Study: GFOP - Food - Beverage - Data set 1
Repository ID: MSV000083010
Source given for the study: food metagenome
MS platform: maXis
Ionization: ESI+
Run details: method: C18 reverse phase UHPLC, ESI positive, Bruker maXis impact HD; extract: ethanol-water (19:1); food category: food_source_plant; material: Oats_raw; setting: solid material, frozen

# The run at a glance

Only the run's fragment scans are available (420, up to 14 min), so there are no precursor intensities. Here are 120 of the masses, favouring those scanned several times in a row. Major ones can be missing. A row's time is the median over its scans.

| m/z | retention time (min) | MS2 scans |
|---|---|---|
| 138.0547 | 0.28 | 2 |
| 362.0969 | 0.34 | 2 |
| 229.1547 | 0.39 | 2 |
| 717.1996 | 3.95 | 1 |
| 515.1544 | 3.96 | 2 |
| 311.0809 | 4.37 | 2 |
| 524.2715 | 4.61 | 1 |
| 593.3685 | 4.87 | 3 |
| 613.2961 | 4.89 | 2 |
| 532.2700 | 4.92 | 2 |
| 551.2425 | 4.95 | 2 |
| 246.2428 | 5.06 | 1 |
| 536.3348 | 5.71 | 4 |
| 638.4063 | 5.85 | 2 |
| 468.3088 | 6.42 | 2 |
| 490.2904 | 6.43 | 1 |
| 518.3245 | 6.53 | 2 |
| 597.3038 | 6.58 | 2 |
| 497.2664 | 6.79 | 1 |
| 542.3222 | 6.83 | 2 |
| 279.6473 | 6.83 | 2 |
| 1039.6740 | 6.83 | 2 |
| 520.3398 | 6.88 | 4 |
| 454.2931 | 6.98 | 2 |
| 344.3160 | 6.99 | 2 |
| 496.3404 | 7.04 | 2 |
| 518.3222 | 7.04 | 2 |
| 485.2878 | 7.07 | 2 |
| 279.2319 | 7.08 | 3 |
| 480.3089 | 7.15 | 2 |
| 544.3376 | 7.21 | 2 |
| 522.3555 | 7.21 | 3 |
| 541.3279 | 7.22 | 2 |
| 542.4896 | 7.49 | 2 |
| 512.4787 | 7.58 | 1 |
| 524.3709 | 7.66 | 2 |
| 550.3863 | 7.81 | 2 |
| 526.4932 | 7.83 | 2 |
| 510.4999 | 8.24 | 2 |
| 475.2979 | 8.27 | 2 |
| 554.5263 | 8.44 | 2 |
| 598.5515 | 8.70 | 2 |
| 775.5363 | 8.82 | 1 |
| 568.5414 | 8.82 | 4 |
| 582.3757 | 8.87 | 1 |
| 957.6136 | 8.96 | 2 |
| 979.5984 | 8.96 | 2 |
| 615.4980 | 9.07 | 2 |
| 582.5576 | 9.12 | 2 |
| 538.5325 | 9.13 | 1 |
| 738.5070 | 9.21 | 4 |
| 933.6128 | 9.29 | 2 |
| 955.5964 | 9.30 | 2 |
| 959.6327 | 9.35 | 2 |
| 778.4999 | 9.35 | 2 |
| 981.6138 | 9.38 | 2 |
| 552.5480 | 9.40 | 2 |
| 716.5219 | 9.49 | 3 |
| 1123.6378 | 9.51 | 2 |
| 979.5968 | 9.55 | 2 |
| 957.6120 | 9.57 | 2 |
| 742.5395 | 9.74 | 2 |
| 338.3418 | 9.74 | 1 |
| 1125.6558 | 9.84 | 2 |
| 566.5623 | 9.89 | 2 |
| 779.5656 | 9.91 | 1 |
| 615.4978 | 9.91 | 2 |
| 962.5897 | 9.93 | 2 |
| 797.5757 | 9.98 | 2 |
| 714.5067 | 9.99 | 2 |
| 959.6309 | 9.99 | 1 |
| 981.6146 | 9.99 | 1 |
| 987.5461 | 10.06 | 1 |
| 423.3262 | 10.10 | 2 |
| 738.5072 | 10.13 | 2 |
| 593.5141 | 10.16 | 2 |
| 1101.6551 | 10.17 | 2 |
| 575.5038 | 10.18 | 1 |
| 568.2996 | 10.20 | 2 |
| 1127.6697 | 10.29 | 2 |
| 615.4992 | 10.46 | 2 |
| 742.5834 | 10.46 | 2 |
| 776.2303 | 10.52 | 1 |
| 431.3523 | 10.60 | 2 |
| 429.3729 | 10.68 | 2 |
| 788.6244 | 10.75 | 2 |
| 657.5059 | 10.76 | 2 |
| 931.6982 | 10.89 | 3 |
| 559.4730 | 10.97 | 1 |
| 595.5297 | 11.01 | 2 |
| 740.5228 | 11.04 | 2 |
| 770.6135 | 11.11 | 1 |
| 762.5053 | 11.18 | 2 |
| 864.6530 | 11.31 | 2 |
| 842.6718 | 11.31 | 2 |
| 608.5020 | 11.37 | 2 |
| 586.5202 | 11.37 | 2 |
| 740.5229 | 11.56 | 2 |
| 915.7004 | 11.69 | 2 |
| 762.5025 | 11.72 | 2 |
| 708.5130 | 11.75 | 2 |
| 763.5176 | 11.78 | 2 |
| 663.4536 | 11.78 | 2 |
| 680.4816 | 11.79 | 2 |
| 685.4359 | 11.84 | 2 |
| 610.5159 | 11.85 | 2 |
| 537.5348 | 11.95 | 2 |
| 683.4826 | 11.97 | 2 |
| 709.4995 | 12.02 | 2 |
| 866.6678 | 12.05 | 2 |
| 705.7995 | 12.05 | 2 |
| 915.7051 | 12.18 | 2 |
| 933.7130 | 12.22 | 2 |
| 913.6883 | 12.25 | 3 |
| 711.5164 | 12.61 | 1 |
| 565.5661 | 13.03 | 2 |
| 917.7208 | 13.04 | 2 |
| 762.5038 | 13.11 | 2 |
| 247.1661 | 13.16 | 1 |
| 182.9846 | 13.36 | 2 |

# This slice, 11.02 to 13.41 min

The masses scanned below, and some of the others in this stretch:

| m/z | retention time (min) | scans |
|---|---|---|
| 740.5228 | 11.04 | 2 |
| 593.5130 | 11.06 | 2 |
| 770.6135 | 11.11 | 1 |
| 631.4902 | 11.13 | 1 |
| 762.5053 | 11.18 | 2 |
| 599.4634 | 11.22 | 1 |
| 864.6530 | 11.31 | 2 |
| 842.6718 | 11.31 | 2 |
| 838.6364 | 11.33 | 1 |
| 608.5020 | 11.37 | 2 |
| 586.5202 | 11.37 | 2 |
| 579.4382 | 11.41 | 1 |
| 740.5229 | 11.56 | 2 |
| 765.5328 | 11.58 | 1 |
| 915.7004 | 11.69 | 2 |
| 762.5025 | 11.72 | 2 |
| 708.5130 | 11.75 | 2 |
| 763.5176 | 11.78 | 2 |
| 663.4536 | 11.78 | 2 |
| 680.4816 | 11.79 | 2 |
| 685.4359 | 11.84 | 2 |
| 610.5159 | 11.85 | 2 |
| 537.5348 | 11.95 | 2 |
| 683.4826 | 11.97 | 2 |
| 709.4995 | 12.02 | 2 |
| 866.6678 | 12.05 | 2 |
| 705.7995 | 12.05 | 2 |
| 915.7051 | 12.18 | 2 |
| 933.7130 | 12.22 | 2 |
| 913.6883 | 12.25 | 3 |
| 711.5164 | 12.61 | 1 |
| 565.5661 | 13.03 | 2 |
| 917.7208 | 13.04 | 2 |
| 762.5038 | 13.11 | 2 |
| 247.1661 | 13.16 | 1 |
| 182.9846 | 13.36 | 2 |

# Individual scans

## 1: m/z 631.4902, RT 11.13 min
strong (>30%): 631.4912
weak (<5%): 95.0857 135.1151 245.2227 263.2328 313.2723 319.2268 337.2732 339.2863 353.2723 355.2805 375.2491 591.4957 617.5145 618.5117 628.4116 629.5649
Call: Likely formula C37H68O6 ([M+Na]+, ion C37H68NaO6+). Likely class: Glycerolipids.
Fragment ions:
- 95.0857 C7H11+
- 313.2723 C19H37O3+
- 319.2268 C20H31O3+
- 339.2863 C19H40NaO3+
- 355.2805 C19H40NaO4+
- 375.2491 C21H36NaO4+
- 631.4912 C37H68NaO6+ precursor

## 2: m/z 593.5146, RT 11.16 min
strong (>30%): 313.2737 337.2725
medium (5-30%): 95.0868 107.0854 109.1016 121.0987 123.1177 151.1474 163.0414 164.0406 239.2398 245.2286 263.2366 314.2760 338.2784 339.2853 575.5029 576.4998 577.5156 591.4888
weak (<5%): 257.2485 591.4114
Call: Likely formula C37H68O5 ([M+H]+, ion C37H69O5+). Likely class: Glycerolipids. This scan alone may not settle the call.
Fragment ions:
- 107.0854 C8H11+
- 109.1016 C8H13+
- 123.1177 C9H15+
- 151.1474 C11H19+
- 257.2485 C16H33O2+
- 263.2366 C18H31O+
- 313.2737 C19H37O3+
- 337.2725 C21H37O3+
- 575.5029 C37H67O4+

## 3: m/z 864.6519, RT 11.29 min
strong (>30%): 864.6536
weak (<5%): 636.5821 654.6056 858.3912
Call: A weak lead: HexCer 42:2;O4, C48H91NO10, [M+Na]+. This ion alone may not settle the call.
Fragment ions:
- 636.5821 C42H77NaO2+•
- 654.6056 C40H80NO5+
- 864.6536 C48H91NNaO10+ precursor

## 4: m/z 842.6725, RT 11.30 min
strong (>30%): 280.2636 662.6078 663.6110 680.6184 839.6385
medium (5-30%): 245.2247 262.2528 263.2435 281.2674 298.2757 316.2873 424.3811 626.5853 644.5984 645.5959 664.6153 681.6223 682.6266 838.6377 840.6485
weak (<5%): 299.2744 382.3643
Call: Comes out with scan 3, and together they fit one molecule, C48H91NO10, as [M+Na]+ there and [M+H]+ here. A weak lead: HexCer 42:2;O4, C48H91NO10, [M+H]+.
Fragment ions:
- 262.2528 C18H32N+
- 280.2636 C18H34NO+
- 298.2757 C18H36NO2+
- 299.2744 C22H35+
- 644.5984 C42H78NO3+
- 645.5959 C46H77O+
- 662.6078 C42H80NO4+
- 680.6184 C42H82NO5+

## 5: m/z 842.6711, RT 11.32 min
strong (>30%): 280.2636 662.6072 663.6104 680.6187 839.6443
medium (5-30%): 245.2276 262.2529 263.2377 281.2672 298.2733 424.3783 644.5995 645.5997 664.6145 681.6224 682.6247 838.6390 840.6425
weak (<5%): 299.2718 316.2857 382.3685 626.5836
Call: Comes out with scan 3, and together they fit one molecule, C48H91NO10, as [M+Na]+ there and [M+H]+ here. A weak lead: HexCer 42:2;O4, C48H91NO10, [M+H]+.
Fragment ions:
- 245.2276 C18H29+
- 262.2529 C18H32N+
- 263.2377 C18H31O+
- 280.2636 C18H34NO+
- 298.2733 C18H36NO2+
- 316.2857 C18H38NO3+
- 424.3783 C26H50NO3+
- 644.5995 C42H78NO3+
- 645.5997 C46H77O+
- 662.6072 C42H80NO4+
- 680.6187 C42H82NO5+

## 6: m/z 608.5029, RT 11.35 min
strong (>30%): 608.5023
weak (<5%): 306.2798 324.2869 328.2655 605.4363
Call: Best ion formula, uncertain: C40H66NO3+. This scan alone may not settle the call.

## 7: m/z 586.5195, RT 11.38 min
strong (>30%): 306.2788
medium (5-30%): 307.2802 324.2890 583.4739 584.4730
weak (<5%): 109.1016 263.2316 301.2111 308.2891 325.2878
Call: Likely formula C38H67NO3 ([M+H]+, ion C38H68NO3+). Likely class: Fatty Acyls.
Chance of each structure for C38H67NO3 [M+H]+:
- 0.17 CCCCCC=CCC=CCCCCCCCC(=O)NCCOC(=O)CCCCCCCC=CCC=CCCCCC (in silico)
- 0.14 CCCCCC=CCC=CCCCCCCCC(=O)N(CCO)C(=O)CCCCCCCC=CCC=CCCCCC
- 0.69 none of these
Fragment ions:
- 306.2788 C20H36NO+
- 324.2890 C20H38NO2+
- 325.2878 C24H37+

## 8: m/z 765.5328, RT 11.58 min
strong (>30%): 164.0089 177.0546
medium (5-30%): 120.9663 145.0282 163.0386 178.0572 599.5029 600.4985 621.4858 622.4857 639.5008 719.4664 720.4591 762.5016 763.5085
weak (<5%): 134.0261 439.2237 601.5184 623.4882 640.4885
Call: Tentatively COc1cc(C=CC(=O)OCCCCCCCCCCCCCCCCCCCCCCCCCCCCOC(=O)C=Cc2ccc(O)c(O)c2)ccc1O or a related isomer (C47H72O8, [M+H]+).
Chance of each structure for C47H72O8 [M+H]+:
- 0.20 COc1cc(C=CC(=O)OCCCCCCCCCCCCCCCCCCCCCCCCCCCCOC(=O)C=Cc2ccc(O)c(O)c2)ccc1O
- 0.05 COc1ccc(C=CC(=O)OCCCCCCCCCCCCCCCCCCCCCCCCCCCCOC(=O)C=Cc2ccc(O)c(O)c2)cc1O (in silico)
- 0.75 none of these
Fragment ions:
- 145.0282 C9H5O2+
- 163.0386 C9H7O3+
- 177.0546 C10H9O3+
- 599.5029 C39H67O4+
- 621.4858 C41H65O4+
- 639.5008 C41H67O5+

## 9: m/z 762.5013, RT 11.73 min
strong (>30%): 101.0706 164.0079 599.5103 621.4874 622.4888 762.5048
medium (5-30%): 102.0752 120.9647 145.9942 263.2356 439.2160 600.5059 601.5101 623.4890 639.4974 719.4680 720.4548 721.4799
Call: Precursor loses C3H6 to 720.4548. Low-mass fragments fit 101.0706 C4H9N2O+.

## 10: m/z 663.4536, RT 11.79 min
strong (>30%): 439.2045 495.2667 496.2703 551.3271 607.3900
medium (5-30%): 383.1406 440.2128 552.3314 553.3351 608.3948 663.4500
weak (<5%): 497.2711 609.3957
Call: C42H63O4P, seen as [M+H]+. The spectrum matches Tris(2,4-di-tert-butylphenyl)phosphate, CC(C)(C)c1ccc(OP(=O)(Oc2ccc(C(C)(C)C)cc2C(C)(C)C)Oc2ccc(C(C)(C)C)cc2C(C)(C)C)c(C(C)(C)C)c1 (MSI level 2). A positional isomer or stereoisomer could give the same spectrum. Compound class: Organic acids and derivatives / Organic phosphoric acids and derivatives.
Fragment ions:
- 383.1406 C22H24O4P+
- 439.2045 C26H32O4P+
- 440.2128 C26H33O4P+•
- 495.2667 C30H40O4P+
- 551.3271 C34H48O4P+
- 607.3900 C38H56O4P+
- 663.4500 C42H64O4P+ precursor

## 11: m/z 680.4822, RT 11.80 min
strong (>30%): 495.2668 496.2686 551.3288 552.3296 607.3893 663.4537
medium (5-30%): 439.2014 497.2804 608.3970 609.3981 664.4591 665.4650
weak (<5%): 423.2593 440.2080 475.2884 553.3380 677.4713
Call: Comes out with scan 10, and together they fit one molecule, C42H63O4P, as [M+H]+ there and [M+NH4]+ here. [M+NH4]+ of C42H63O4P, probably Tris(2,4-di-tert-butylphenyl)phosphate, CC(C)(C)c1ccc(OP(=O)(Oc2ccc(C(C)(C)C)cc2C(C)(C)C)Oc2ccc(C(C)(C)C)cc2C(C)(C)C)c(C(C)(C)C)c1. Likely class: Organic phosphoric acids and derivatives.
Chance of each structure for C42H63O4P [M+NH4]+:
- 0.80 Tris(2,4-di-tert-butylphenyl)phosphate, CC(C)(C)c1ccc(OP(=O)(Oc2ccc(C(C)(C)C)cc2C(C)(C)C)Oc2ccc(C(C)(C)C)cc2C(C)(C)C)c(C(C)(C)C)c1
- 0.20 none of these
Fragment ions:
- 439.2014 C26H32O4P+
- 495.2668 C30H40O4P+
- 497.2804 C30H42O4P+
- 551.3288 C34H48O4P+
- 607.3893 C38H56O4P+
- 608.3970 C38H57O4P+•
- 663.4537 C42H64O4P+

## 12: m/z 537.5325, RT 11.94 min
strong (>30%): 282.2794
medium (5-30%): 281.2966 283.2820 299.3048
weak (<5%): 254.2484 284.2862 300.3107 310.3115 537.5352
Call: Tentatively N-[2-(hexadecanoylamino)ethyl]hexadecanamide, CCCCCCCCCCCCCCCC(=O)NCCNC(=O)CCCCCCCCCCCCCCC or a related isomer (C34H68N2O2, [M+H]+).
Fragment ions:
- 281.2966 C18H37N2+
- 282.2794 C18H36NO+
- 299.3048 C18H39N2O+
- 537.5352 C34H69N2O2+ precursor

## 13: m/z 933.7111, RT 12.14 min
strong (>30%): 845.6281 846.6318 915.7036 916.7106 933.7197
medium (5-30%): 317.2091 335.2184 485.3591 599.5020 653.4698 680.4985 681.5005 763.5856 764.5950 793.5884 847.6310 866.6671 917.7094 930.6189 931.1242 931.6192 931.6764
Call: Best ion formula, uncertain: C57H98NaO8+.
Fragment ions:
- 317.2091 C18H30NaO3+
- 335.2184 C18H32NaO4+
- 485.3591 C29H50NaO4+
- 845.6281 C52H86NaO7+
- 846.6318 C52H87NaO7+•
- 915.7036 C57H96NaO7+
- 916.7106 C57H97NaO7+•
- 933.7197 C57H98NaO8+ precursor

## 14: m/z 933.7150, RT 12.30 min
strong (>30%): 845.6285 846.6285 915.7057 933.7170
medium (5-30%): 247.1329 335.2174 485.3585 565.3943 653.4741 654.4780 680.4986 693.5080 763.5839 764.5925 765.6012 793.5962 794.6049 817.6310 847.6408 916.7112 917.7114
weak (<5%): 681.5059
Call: Best ion formula, uncertain: C57H98NaO8+.
Fragment ions:
- 247.1329 C15H19O3+
- 485.3585 C29H50NaO4+
- 653.4741 C39H66NaO6+
- 817.6310 C51H86NaO6+
- 845.6285 C52H86NaO7+
- 847.6408 C52H88NaO7+
- 915.7057 C57H96NaO7+
- 916.7112 C57H97NaO7+•
- 933.7170 C57H98NaO8+ precursor

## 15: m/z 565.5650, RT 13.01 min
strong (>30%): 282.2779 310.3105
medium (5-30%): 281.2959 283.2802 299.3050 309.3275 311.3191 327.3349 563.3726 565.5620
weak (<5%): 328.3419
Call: Tentatively N-[2-(hexadecanoylamino)ethyl]octadecanamide, CCCCCCCCCCCCCCCCCC(=O)NCCNC(=O)CCCCCCCCCCCCCCC or a related isomer (C36H72N2O2, [M+H]+).
Fragment ions:
- 281.2959 C18H37N2+
- 282.2779 C18H36NO+
- 299.3050 C18H39N2O+
- 309.3275 C20H41N2+
- 310.3105 C20H40NO+
- 565.5620 C36H73N2O2+ precursor

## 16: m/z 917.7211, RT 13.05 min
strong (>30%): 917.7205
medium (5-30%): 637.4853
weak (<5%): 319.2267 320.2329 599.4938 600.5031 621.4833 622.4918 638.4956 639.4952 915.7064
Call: Best ion formula, uncertain: C57H98NaO7+.
Fragment ions:
- 319.2267 C20H31O3+
- 621.4833 C39H66NaO4+
- 622.4918 C39H67NaO4+•
- 637.4853 C41H65O5+
- 639.4952 C39H68NaO5+
- 917.7205 C57H98NaO7+ precursor

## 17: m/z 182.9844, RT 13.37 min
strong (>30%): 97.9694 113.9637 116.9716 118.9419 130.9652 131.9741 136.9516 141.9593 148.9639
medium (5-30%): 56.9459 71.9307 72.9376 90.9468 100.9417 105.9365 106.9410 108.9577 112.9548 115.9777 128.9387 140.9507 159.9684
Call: Reads as inorganic or metal-containing ion.

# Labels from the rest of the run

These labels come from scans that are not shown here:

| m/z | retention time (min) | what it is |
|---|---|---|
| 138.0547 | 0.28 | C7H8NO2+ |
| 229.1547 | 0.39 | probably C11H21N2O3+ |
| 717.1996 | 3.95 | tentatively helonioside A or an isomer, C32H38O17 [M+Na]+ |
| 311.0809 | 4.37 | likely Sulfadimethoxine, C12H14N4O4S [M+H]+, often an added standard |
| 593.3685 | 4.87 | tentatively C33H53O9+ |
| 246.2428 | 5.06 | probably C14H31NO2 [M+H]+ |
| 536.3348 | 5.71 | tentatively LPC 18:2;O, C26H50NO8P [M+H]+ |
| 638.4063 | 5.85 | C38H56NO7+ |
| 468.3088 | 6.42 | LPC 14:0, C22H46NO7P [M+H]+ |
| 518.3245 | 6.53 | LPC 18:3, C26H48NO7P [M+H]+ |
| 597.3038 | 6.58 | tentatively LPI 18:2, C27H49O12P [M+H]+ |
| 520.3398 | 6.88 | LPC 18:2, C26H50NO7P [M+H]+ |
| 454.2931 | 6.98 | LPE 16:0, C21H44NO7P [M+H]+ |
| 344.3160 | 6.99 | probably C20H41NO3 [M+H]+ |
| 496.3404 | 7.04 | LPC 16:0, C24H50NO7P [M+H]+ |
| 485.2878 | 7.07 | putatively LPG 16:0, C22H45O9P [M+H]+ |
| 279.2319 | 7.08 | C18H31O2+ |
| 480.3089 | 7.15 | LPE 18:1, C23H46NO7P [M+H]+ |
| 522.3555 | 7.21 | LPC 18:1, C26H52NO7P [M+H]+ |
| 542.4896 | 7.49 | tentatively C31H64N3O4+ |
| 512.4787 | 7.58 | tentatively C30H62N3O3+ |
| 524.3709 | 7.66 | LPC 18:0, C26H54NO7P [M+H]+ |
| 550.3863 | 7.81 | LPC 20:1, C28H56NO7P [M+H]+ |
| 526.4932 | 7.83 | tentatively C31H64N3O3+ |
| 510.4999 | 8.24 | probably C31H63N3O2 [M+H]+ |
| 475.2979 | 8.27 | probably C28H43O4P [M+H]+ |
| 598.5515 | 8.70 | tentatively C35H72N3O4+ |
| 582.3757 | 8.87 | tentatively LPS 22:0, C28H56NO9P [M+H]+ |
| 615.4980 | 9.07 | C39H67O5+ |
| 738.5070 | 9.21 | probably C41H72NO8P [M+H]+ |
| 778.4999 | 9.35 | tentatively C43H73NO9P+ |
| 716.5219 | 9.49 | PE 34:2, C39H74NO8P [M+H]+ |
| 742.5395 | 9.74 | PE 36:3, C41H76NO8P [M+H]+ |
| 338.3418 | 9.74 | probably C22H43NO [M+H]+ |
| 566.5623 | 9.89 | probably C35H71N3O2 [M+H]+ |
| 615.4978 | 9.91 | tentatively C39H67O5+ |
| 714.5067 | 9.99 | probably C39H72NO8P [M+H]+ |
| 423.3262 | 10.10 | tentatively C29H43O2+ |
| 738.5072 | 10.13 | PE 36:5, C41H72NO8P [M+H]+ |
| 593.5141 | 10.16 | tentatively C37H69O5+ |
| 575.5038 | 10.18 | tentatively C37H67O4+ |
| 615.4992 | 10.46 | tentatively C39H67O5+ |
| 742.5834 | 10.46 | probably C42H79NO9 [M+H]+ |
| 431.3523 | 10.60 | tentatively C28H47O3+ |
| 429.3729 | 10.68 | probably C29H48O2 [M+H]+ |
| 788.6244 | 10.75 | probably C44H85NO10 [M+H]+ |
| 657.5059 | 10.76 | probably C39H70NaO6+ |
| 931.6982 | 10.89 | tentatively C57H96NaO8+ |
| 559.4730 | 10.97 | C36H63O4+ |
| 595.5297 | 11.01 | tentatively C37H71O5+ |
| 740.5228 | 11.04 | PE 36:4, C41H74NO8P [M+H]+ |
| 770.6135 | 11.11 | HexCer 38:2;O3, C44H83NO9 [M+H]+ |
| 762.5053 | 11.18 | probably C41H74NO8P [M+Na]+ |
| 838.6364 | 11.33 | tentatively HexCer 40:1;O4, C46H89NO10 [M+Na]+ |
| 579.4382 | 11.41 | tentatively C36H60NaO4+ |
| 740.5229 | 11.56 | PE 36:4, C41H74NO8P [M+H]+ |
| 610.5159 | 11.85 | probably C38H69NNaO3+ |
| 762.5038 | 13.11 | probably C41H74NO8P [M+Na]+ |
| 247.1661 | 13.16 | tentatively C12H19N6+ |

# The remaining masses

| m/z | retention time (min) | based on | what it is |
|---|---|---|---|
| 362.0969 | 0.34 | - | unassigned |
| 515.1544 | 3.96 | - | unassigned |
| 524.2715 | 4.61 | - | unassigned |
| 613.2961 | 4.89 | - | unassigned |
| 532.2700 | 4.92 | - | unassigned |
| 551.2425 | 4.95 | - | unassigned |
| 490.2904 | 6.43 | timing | probably [M+Na]+ of the molecule that gives 468.3088 (LPC 14:0) |
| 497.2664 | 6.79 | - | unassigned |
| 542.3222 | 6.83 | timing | probably [M+Na]+ of the molecule that gives 520.3398 (LPC 18:2) |
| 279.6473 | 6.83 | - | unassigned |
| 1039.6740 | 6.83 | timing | probably [2M+H]+ of the molecule that gives 520.3398 (LPC 18:2) |
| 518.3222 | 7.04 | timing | probably [M+Na]+ of the molecule that gives 496.3404 (LPC 16:0) |
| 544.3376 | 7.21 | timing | probably [M+Na]+ of the molecule that gives 522.3555 (LPC 18:1) |
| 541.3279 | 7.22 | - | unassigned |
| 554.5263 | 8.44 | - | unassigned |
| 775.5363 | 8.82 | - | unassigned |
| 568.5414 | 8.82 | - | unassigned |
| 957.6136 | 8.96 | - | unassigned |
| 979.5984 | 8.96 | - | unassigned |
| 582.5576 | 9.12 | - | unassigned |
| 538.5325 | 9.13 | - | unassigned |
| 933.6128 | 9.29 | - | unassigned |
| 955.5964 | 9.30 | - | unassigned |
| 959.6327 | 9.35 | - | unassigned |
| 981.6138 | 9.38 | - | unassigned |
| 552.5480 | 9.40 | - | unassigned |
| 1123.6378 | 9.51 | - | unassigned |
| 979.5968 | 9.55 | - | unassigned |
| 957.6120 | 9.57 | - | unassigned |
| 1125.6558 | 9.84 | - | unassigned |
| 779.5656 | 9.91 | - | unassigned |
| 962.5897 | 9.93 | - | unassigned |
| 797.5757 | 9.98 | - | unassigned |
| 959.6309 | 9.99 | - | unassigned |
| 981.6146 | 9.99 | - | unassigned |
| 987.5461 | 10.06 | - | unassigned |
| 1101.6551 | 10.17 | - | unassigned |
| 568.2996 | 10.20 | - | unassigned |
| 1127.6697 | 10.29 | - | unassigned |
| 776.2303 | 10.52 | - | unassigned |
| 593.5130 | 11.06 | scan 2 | probably C37H68O5 [M+H]+ |
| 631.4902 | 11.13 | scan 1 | probably C37H68O6 [M+Na]+ |
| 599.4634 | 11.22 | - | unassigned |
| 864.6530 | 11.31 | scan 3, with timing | probably [M+Na]+ of the molecule that gives 842.6718 (tentatively HexCer 42:2;O4) |
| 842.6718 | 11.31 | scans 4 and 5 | tentatively HexCer 42:2;O4, C48H91NO10 [M+H]+ |
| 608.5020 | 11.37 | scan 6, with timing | tentatively C40H66NO3+, though it may just be [M+Na]+ of the molecule that gives 586.5202 (C38H67NO3) |
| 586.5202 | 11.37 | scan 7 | probably C38H67NO3 [M+H]+ |
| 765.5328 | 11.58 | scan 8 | tentatively COc1cc(C=CC(=O)OCCCCCCCCCCCCCCCCCCCCCCCCCCCCOC(=O)C=Cc2ccc(O)c(O)c2)ccc1O or an isomer, C47H72O8 [M+H]+ |
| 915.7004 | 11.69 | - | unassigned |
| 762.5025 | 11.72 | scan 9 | unassigned |
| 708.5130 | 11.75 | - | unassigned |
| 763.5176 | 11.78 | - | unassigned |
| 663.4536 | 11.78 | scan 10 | putatively Tris(2,4-di-tert-butylphenyl)phosphate, C42H63O4P [M+H]+, usually a lab contaminant |
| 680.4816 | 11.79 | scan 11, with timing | probably [M+NH4]+ of the molecule that gives 663.4536 (putatively Tris(2,4-di-tert-butylphenyl)phosphate), usually a lab contaminant |
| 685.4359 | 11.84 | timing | probably [M+Na]+ of the molecule that gives 663.4536 (putatively Tris(2,4-di-tert-butylphenyl)phosphate), usually a lab contaminant |
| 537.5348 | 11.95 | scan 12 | tentatively N-[2-(hexadecanoylamino)ethyl]hexadecanamide or an isomer, C34H68N2O2 [M+H]+, usually a lab contaminant |
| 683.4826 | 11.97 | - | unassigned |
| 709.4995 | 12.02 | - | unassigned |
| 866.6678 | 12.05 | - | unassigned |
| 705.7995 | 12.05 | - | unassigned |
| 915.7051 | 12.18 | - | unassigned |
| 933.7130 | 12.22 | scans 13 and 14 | tentatively C57H98NaO8+ |
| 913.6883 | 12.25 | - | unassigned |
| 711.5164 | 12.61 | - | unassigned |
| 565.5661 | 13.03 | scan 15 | tentatively N-[2-(hexadecanoylamino)ethyl]octadecanamide or an isomer, C36H72N2O2 [M+H]+, usually a lab contaminant |
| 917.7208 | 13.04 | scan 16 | tentatively C57H98NaO7+ |
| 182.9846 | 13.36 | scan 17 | probably an inorganic or metal-containing ion |

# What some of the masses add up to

- At 6.42 min, 2 masses probably come from one molecule, LPC 14:0 (C22H46NO7P): 468.3088 [M+H]+ and 490.2904 [M+Na]+.
- At 6.88 min, 3 masses probably come from one molecule, LPC 18:2 (C26H50NO7P): 520.3398 [M+H]+, 542.3222 [M+Na]+ and 1039.6740 [2M+H]+.
- At 7.04 min, 2 masses probably come from one molecule, LPC 16:0 (C24H50NO7P): 496.3404 [M+H]+ and 518.3222 [M+Na]+.
- At 7.21 min, 2 masses probably come from one molecule, LPC 18:1 (C26H52NO7P): 522.3555 [M+H]+ and 544.3376 [M+Na]+.
- At 11.31 min, 2 masses probably come from one molecule, tentatively HexCer 42:2;O4 (C48H91NO10): 842.6718 [M+H]+ and 864.6530 [M+Na]+.
- At 11.78 min, 3 masses probably come from one molecule, putatively Tris(2,4-di-tert-butylphenyl)phosphate (C42H63O4P), usually a lab contaminant: 663.4536 [M+H]+, 685.4359 [M+Na]+ and 680.4816 [M+NH4]+.